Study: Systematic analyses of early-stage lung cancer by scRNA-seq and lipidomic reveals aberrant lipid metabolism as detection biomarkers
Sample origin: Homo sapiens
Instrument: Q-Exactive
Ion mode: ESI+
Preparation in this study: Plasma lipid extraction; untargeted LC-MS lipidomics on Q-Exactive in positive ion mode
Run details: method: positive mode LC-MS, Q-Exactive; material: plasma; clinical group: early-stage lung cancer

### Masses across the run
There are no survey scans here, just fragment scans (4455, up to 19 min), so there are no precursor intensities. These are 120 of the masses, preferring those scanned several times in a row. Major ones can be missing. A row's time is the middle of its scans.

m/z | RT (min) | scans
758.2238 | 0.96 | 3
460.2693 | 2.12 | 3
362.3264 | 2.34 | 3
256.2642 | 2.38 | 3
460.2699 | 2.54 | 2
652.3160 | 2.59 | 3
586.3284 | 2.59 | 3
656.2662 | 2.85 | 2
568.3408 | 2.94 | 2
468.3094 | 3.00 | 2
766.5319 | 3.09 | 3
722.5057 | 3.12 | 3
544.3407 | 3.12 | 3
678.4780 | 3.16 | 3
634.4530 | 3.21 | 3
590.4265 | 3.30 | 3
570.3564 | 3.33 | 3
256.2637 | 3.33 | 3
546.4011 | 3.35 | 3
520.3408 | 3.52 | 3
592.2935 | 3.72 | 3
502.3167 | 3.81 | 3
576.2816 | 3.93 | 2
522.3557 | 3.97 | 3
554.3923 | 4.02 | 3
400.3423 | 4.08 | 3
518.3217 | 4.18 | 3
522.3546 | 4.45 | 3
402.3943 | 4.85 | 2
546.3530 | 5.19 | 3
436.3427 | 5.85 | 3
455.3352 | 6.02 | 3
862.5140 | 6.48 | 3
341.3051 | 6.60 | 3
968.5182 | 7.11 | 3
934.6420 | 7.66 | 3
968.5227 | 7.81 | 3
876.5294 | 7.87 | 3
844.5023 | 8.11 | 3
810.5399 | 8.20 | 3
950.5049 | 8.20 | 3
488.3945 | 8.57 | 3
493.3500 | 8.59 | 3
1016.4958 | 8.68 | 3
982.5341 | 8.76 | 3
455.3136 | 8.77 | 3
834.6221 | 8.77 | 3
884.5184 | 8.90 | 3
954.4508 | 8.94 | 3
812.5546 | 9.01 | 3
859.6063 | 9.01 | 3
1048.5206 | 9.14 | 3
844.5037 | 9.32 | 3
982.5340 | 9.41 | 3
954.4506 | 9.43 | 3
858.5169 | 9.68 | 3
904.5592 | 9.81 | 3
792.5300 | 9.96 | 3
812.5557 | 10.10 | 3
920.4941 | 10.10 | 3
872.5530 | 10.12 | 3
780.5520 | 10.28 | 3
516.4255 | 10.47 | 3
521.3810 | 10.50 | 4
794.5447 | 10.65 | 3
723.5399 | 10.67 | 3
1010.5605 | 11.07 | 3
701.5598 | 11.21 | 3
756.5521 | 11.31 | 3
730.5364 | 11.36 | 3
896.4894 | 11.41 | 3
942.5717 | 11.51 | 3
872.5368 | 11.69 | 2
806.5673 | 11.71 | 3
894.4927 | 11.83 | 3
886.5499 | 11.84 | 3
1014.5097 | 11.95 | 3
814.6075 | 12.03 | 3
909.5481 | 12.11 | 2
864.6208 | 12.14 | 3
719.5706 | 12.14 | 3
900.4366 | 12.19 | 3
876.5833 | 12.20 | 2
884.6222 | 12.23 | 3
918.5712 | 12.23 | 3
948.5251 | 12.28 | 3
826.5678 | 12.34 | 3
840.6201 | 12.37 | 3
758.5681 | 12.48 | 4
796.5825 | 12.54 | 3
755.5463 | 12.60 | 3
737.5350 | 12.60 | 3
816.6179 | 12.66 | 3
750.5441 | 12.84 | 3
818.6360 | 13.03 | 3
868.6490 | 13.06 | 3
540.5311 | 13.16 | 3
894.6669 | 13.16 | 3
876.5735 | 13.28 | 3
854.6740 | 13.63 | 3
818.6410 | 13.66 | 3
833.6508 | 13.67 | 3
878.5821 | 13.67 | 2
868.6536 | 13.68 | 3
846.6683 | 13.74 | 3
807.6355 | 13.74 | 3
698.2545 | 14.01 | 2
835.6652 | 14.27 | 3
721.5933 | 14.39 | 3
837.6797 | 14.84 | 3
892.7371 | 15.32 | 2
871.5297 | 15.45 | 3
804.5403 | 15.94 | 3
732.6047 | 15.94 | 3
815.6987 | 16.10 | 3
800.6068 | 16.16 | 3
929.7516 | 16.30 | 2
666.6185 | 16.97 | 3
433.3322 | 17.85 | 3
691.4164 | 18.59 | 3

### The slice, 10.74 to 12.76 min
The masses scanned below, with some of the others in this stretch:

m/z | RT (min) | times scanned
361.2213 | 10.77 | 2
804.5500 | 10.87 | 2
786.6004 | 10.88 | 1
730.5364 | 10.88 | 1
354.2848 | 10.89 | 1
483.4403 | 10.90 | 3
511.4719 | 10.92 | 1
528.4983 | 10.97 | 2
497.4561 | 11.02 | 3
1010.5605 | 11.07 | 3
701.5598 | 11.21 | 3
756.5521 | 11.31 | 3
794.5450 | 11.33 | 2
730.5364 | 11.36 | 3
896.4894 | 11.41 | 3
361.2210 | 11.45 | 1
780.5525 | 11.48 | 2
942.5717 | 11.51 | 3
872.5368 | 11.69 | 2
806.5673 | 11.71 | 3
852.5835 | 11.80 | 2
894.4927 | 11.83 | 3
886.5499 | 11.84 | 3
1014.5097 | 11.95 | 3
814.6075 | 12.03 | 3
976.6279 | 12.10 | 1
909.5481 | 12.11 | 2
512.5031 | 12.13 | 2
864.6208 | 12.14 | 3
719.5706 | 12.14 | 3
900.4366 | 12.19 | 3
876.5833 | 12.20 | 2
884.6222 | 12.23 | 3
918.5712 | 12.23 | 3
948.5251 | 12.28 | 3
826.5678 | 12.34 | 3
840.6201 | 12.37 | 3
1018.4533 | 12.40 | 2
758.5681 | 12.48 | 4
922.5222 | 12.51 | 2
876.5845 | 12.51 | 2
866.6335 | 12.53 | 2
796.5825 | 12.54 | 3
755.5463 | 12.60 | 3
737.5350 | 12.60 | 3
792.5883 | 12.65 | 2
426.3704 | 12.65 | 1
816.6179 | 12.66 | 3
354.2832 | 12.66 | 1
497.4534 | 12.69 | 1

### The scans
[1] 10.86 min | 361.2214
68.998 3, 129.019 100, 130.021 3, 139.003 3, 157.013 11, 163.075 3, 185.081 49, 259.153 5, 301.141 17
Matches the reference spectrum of Tributyl citrate. Formula C18H32O7, ion [M+H]+, structure CCCCOC(=O)CC(O)(CC(=O)OCCCC)C(=O)OCCCC.
Annotated peaks: 185.081: C9H13O4+; 157.013: C6H5O5+; 129.019: C5H5O4+; 68.998: C3HO2+

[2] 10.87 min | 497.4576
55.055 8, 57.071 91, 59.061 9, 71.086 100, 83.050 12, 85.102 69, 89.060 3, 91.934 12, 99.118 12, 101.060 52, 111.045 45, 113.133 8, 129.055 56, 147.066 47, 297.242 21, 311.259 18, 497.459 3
The ion is C31H61O4+.
Annotated peaks: 497.459: precursor; 311.259: C19H35O3+; 297.242: C18H33O3+; 147.066: C6H11O4+; 129.055: C6H9O3+; 113.133: C8H17+; 111.045: C6H7O2+; 101.060: C5H9O2+; 99.118: C7H15+; 85.102: C6H13+; 83.050: C5H7O+; 71.086: C5H11+; 57.071: C4H9+; 55.055: C4H7+

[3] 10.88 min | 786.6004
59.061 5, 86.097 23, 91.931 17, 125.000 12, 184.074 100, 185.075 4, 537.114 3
[M+H]+ of PC 36:2, C44H84NO8P (rule-based lipid annotation).
Annotated peaks: 184.074: C5H15NO4P+; 125.000: C2H6O4P+; 86.097: C5H12N+

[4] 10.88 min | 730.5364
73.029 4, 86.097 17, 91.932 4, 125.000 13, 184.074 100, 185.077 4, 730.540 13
[M+H]+ of PC 32:2, C40H76NO8P (rule-based lipid annotation).
Annotated peaks: 730.540: precursor; 184.074: C5H15NO4P+; 125.000: C2H6O4P+; 86.097: C5H12N+; 73.029: C3H5O2+

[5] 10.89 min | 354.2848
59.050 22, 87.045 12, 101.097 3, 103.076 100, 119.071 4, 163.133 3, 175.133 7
Likely formula C17H36O6 ([M+NH4]+, ion C17H40NO6+).
Possible structures for C17H36O6 [M+NH4]+ (probability): CCCCOCCOCCOCOCCOCCOCCCC, p=0.42; something else, p=0.58
Annotated peaks: 175.133: C9H19O3+; 103.076: C5H11O2+; 87.045: C4H7O2+; 59.050: C3H7O+

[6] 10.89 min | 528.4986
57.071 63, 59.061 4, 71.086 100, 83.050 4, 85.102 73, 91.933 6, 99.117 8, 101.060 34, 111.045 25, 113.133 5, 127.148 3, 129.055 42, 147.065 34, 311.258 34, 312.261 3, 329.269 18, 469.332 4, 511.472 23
Likely formula C32H62O4 ([M+NH4]+, ion C32H66NO4+).
Possible structures for C32H62O4 [M+NH4]+ (probability): bis(11-methyldodecyl) hexanedioate, CC(C)CCCCCCCCCCOC(=O)CCCCC(=O)OCCCCCCCCCCC(C)C, p=0.23; ditridecyl hexanedioate, CCCCCCCCCCCCCOC(=O)CCCCC(=O)OCCCCCCCCCCCCC, p=0.06; bis(3-butylnonyl) hexanedioate, CCCCCCC(CCCC)CCOC(=O)CCCCC(=O)OCCC(CCCC)CCCCCC, p=0.05; something else, p=0.66
Annotated peaks: 511.472: C32H63O4+; 329.269: C19H37O4+; 147.065: C6H11O4+; 129.055: C6H9O3+; 113.133: C8H17+; 111.045: C6H7O2+; 101.060: C5H9O2+; 99.117: C7H15+; 85.102: C6H13+; 83.050: C5H7O+; 71.086: C5H11+; 57.071: C4H9+

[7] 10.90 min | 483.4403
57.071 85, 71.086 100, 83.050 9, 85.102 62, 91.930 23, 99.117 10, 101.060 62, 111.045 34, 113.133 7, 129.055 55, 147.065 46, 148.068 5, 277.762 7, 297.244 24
Likely formula C30H58O4 ([M+H]+, ion C30H59O4+). Class: Fatty Acyls.
Possible structures for C30H58O4 [M+H]+ (probability): bis(10-methylundecyl) hexanedioate, CC(C)CCCCCCCCCOC(=O)CCCCC(=O)OCCCCCCCCCC(C)C, p=0.24; didodecyl hexanedioate, CCCCCCCCCCCCOC(=O)CCCCC(=O)OCCCCCCCCCCCC, p=0.09; bis(2-ethyldecyl) hexanedioate, CCCCCCCCC(CC)COC(=O)CCCCC(=O)OCC(CC)CCCCCCCC, p=0.05; bis(2-butyloctyl) hexanedioate, CCCCCCC(CCCC)COC(=O)CCCCC(=O)OCC(CCCC)CCCCCC, p=0.04; something else, p=0.58
Annotated peaks: 297.244: C18H33O3+; 147.065: C6H11O4+; 129.055: C6H9O3+; 113.133: C8H17+; 111.045: C6H7O2+; 101.060: C5H9O2+; 99.117: C7H15+; 85.102: C6H13+; 83.050: C5H7O+; 71.086: C5H11+; 57.071: C4H9+

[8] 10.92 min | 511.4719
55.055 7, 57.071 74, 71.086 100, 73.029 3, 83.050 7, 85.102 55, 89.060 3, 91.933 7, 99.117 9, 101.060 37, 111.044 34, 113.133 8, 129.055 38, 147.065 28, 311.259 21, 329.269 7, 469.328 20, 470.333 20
The ion is C32H63O4+.
Annotated peaks: 329.269: C19H37O4+; 311.259: C19H35O3+; 147.065: C6H11O4+; 129.055: C6H9O3+; 113.133: C8H17+; 111.044: C6H7O2+; 101.060: C5H9O2+; 99.117: C7H15+; 85.102: C6H13+; 83.050: C5H7O+; 71.086: C5H11+; 57.071: C4H9+; 55.055: C4H7+

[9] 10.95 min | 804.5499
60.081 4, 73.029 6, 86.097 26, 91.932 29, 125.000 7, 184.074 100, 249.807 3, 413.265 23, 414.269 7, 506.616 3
phosphatidylcholine; PC 38:7; C46H78NO8P; [M+H]+.
Annotated peaks: 184.074: C5H15NO4P+; 125.000: C2H6O4P+; 86.097: C5H12N+; 73.029: C3H5O2+; 60.081: C3H10N+

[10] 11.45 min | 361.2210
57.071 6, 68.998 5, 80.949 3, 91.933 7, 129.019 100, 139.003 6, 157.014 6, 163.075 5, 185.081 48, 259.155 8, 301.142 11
[M+H]+ of C18H32O7; probably Tributyl citrate, CCCCOC(=O)CC(O)(CC(=O)OCCCC)C(=O)OCCCC or a near isomer. Class: Carboxylic acids and derivatives.
Possible structures for C18H32O7 [M+H]+ (probability): Tributyl citrate, CCCCOC(=O)CC(O)(CC(=O)OCCCC)C(=O)OCCCC, p=0.44; tris(2-methylpropyl) 2-hydroxypropane-1,2,3-tricarboxylate, CC(C)COC(=O)CC(O)(CC(=O)OCC(C)C)C(=O)OCC(C)C, p=0.05; something else, p=0.51
Annotated peaks: 259.155: C13H23O5+; 185.081: C9H13O4+; 163.075: C10H11O2+; 157.014: C6H5O5+; 129.019: C5H5O4+; 68.998: C3HO2+; 57.071: C4H9+

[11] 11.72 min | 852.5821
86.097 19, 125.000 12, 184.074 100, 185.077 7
Best ion formula, uncertain: C47H83NO10P+. A better scan would help confirm this.
Annotated peaks: 184.074: C5H15NO4P+; 125.000: C2H6O4P+; 86.097: C5H12N+

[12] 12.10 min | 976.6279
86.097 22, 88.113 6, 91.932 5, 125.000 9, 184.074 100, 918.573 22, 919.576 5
Fragments with one fitting formula: 88.113 C5H14N+, 86.097 C5H12N+. No formula scored well. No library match.

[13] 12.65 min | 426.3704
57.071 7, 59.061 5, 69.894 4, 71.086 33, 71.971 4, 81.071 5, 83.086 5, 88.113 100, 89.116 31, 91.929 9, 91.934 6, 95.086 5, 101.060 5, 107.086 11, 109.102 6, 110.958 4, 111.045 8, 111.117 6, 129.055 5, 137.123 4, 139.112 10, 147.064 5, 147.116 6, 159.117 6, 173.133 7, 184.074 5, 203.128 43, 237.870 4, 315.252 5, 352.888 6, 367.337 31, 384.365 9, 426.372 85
Best ion formula, uncertain: C29H48NO+. A better scan would help confirm this.
Annotated peaks: 426.372: precursor; 384.365: C27H46N+; 367.337: C27H43+; 173.133: C13H17+; 159.117: C12H15+; 147.116: C11H15+; 139.112: C9H15O+; 111.117: C8H15+; 109.102: C8H13+; 107.086: C8H11+; 95.086: C7H11+; 88.113: C5H14N+; 83.086: C6H11+; 81.071: C6H9+; 71.086: C5H11+; 57.071: C4H9+

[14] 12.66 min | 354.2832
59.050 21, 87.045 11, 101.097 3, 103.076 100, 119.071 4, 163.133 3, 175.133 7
Likely formula C17H36O6 ([M+NH4]+, ion C17H40NO6+). Class: Organooxygen compounds.
Possible structures for C17H36O6 [M+NH4]+ (probability): CCCCOCCOCCOCOCCOCCOCCCC, p=0.42; something else, p=0.58
Annotated peaks: 175.133: C9H19O3+; 103.076: C5H11O2+; 87.045: C4H7O2+; 59.050: C3H7O+

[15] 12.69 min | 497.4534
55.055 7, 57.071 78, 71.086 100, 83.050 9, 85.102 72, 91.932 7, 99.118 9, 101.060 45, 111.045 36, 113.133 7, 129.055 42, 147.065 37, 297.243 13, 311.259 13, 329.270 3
The ion is C31H61O4+.
Annotated peaks: 311.259: C19H35O3+; 297.243: C18H33O3+; 147.065: C6H11O4+; 129.055: C6H9O3+; 113.133: C8H17+; 111.045: C6H7O2+; 101.060: C5H9O2+; 99.118: C7H15+; 85.102: C6H13+; 83.050: C5H7O+; 71.086: C5H11+; 57.071: C4H9+; 55.055: C4H7+

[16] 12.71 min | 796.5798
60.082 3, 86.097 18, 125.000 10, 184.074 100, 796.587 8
Best ion formula, uncertain: C45H83NO8P+.
Annotated peaks: 796.587: precursor; 184.074: C5H15NO4P+; 125.000: C2H6O4P+; 86.097: C5H12N+

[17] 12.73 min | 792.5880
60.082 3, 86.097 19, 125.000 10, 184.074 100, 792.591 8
[M+H]+ of PC O-38:6, C46H82NO7P (rule-based lipid annotation).
Annotated peaks: 792.591: precursor; 184.074: C5H15NO4P+; 125.000: C2H6O4P+; 86.097: C5H12N+

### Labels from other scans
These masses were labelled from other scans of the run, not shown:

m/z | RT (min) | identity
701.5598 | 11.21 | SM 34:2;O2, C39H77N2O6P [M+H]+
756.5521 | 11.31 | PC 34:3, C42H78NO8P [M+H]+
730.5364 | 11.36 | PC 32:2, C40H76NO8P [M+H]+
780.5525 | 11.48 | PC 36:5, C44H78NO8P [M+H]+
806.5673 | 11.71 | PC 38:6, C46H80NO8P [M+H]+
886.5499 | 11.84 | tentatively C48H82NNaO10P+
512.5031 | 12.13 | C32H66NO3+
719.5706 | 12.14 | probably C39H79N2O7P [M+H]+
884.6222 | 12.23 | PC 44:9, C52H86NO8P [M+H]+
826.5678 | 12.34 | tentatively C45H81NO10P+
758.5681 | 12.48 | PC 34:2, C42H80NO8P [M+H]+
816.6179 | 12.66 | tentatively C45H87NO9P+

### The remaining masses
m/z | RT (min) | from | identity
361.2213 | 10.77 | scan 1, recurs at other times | putatively Tributyl citrate, C18H32O7 [M+H]+, usually a lab contaminant (perhaps background, or a peak's tail)
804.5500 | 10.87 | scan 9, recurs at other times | PC 38:7, C46H78NO8P [M+H]+ (perhaps background, or a peak's tail)
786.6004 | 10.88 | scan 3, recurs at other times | PC 36:2, C44H84NO8P [M+H]+ (perhaps background, or a peak's tail)
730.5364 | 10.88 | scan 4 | PC 32:2, C40H76NO8P [M+H]+
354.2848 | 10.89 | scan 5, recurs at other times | probably C17H36O6 [M+NH4]+ (perhaps background, or a peak's tail)
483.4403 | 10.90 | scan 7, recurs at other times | probably C30H58O4 [M+H]+ (perhaps background, or a peak's tail)
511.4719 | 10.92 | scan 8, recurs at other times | C32H63O4+ (perhaps background, or a peak's tail)
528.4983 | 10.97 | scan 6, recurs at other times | probably C32H62O4 [M+NH4]+ (perhaps background, or a peak's tail)
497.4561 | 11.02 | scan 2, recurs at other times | C31H61O4+ (perhaps background, or a peak's tail)
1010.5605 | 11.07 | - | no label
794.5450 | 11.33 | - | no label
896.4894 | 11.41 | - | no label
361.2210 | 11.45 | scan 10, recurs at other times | likely Tributyl citrate or an isomer, C18H32O7 [M+H]+, usually a lab contaminant (perhaps background, or a peak's tail)
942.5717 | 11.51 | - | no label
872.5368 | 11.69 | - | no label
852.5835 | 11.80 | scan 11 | tentatively C47H83NO10P+
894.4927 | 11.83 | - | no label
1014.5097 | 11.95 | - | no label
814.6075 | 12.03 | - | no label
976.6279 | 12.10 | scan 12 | no label
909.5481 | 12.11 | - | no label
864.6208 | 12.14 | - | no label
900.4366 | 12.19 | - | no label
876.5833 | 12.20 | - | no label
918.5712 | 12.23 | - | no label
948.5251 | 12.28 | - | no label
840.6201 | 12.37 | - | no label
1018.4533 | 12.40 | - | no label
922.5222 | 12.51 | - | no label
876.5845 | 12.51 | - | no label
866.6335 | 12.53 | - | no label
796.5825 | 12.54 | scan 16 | tentatively C45H83NO8P+
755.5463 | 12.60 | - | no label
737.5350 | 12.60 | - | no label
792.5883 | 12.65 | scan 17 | PC O-38:6, C46H82NO7P [M+H]+
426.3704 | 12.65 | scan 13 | tentatively C29H48NO+
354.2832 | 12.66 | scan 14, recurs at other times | probably C17H36O6 [M+NH4]+ (perhaps background, or a peak's tail)
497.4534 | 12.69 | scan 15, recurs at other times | C31H61O4+ (perhaps background, or a peak's tail)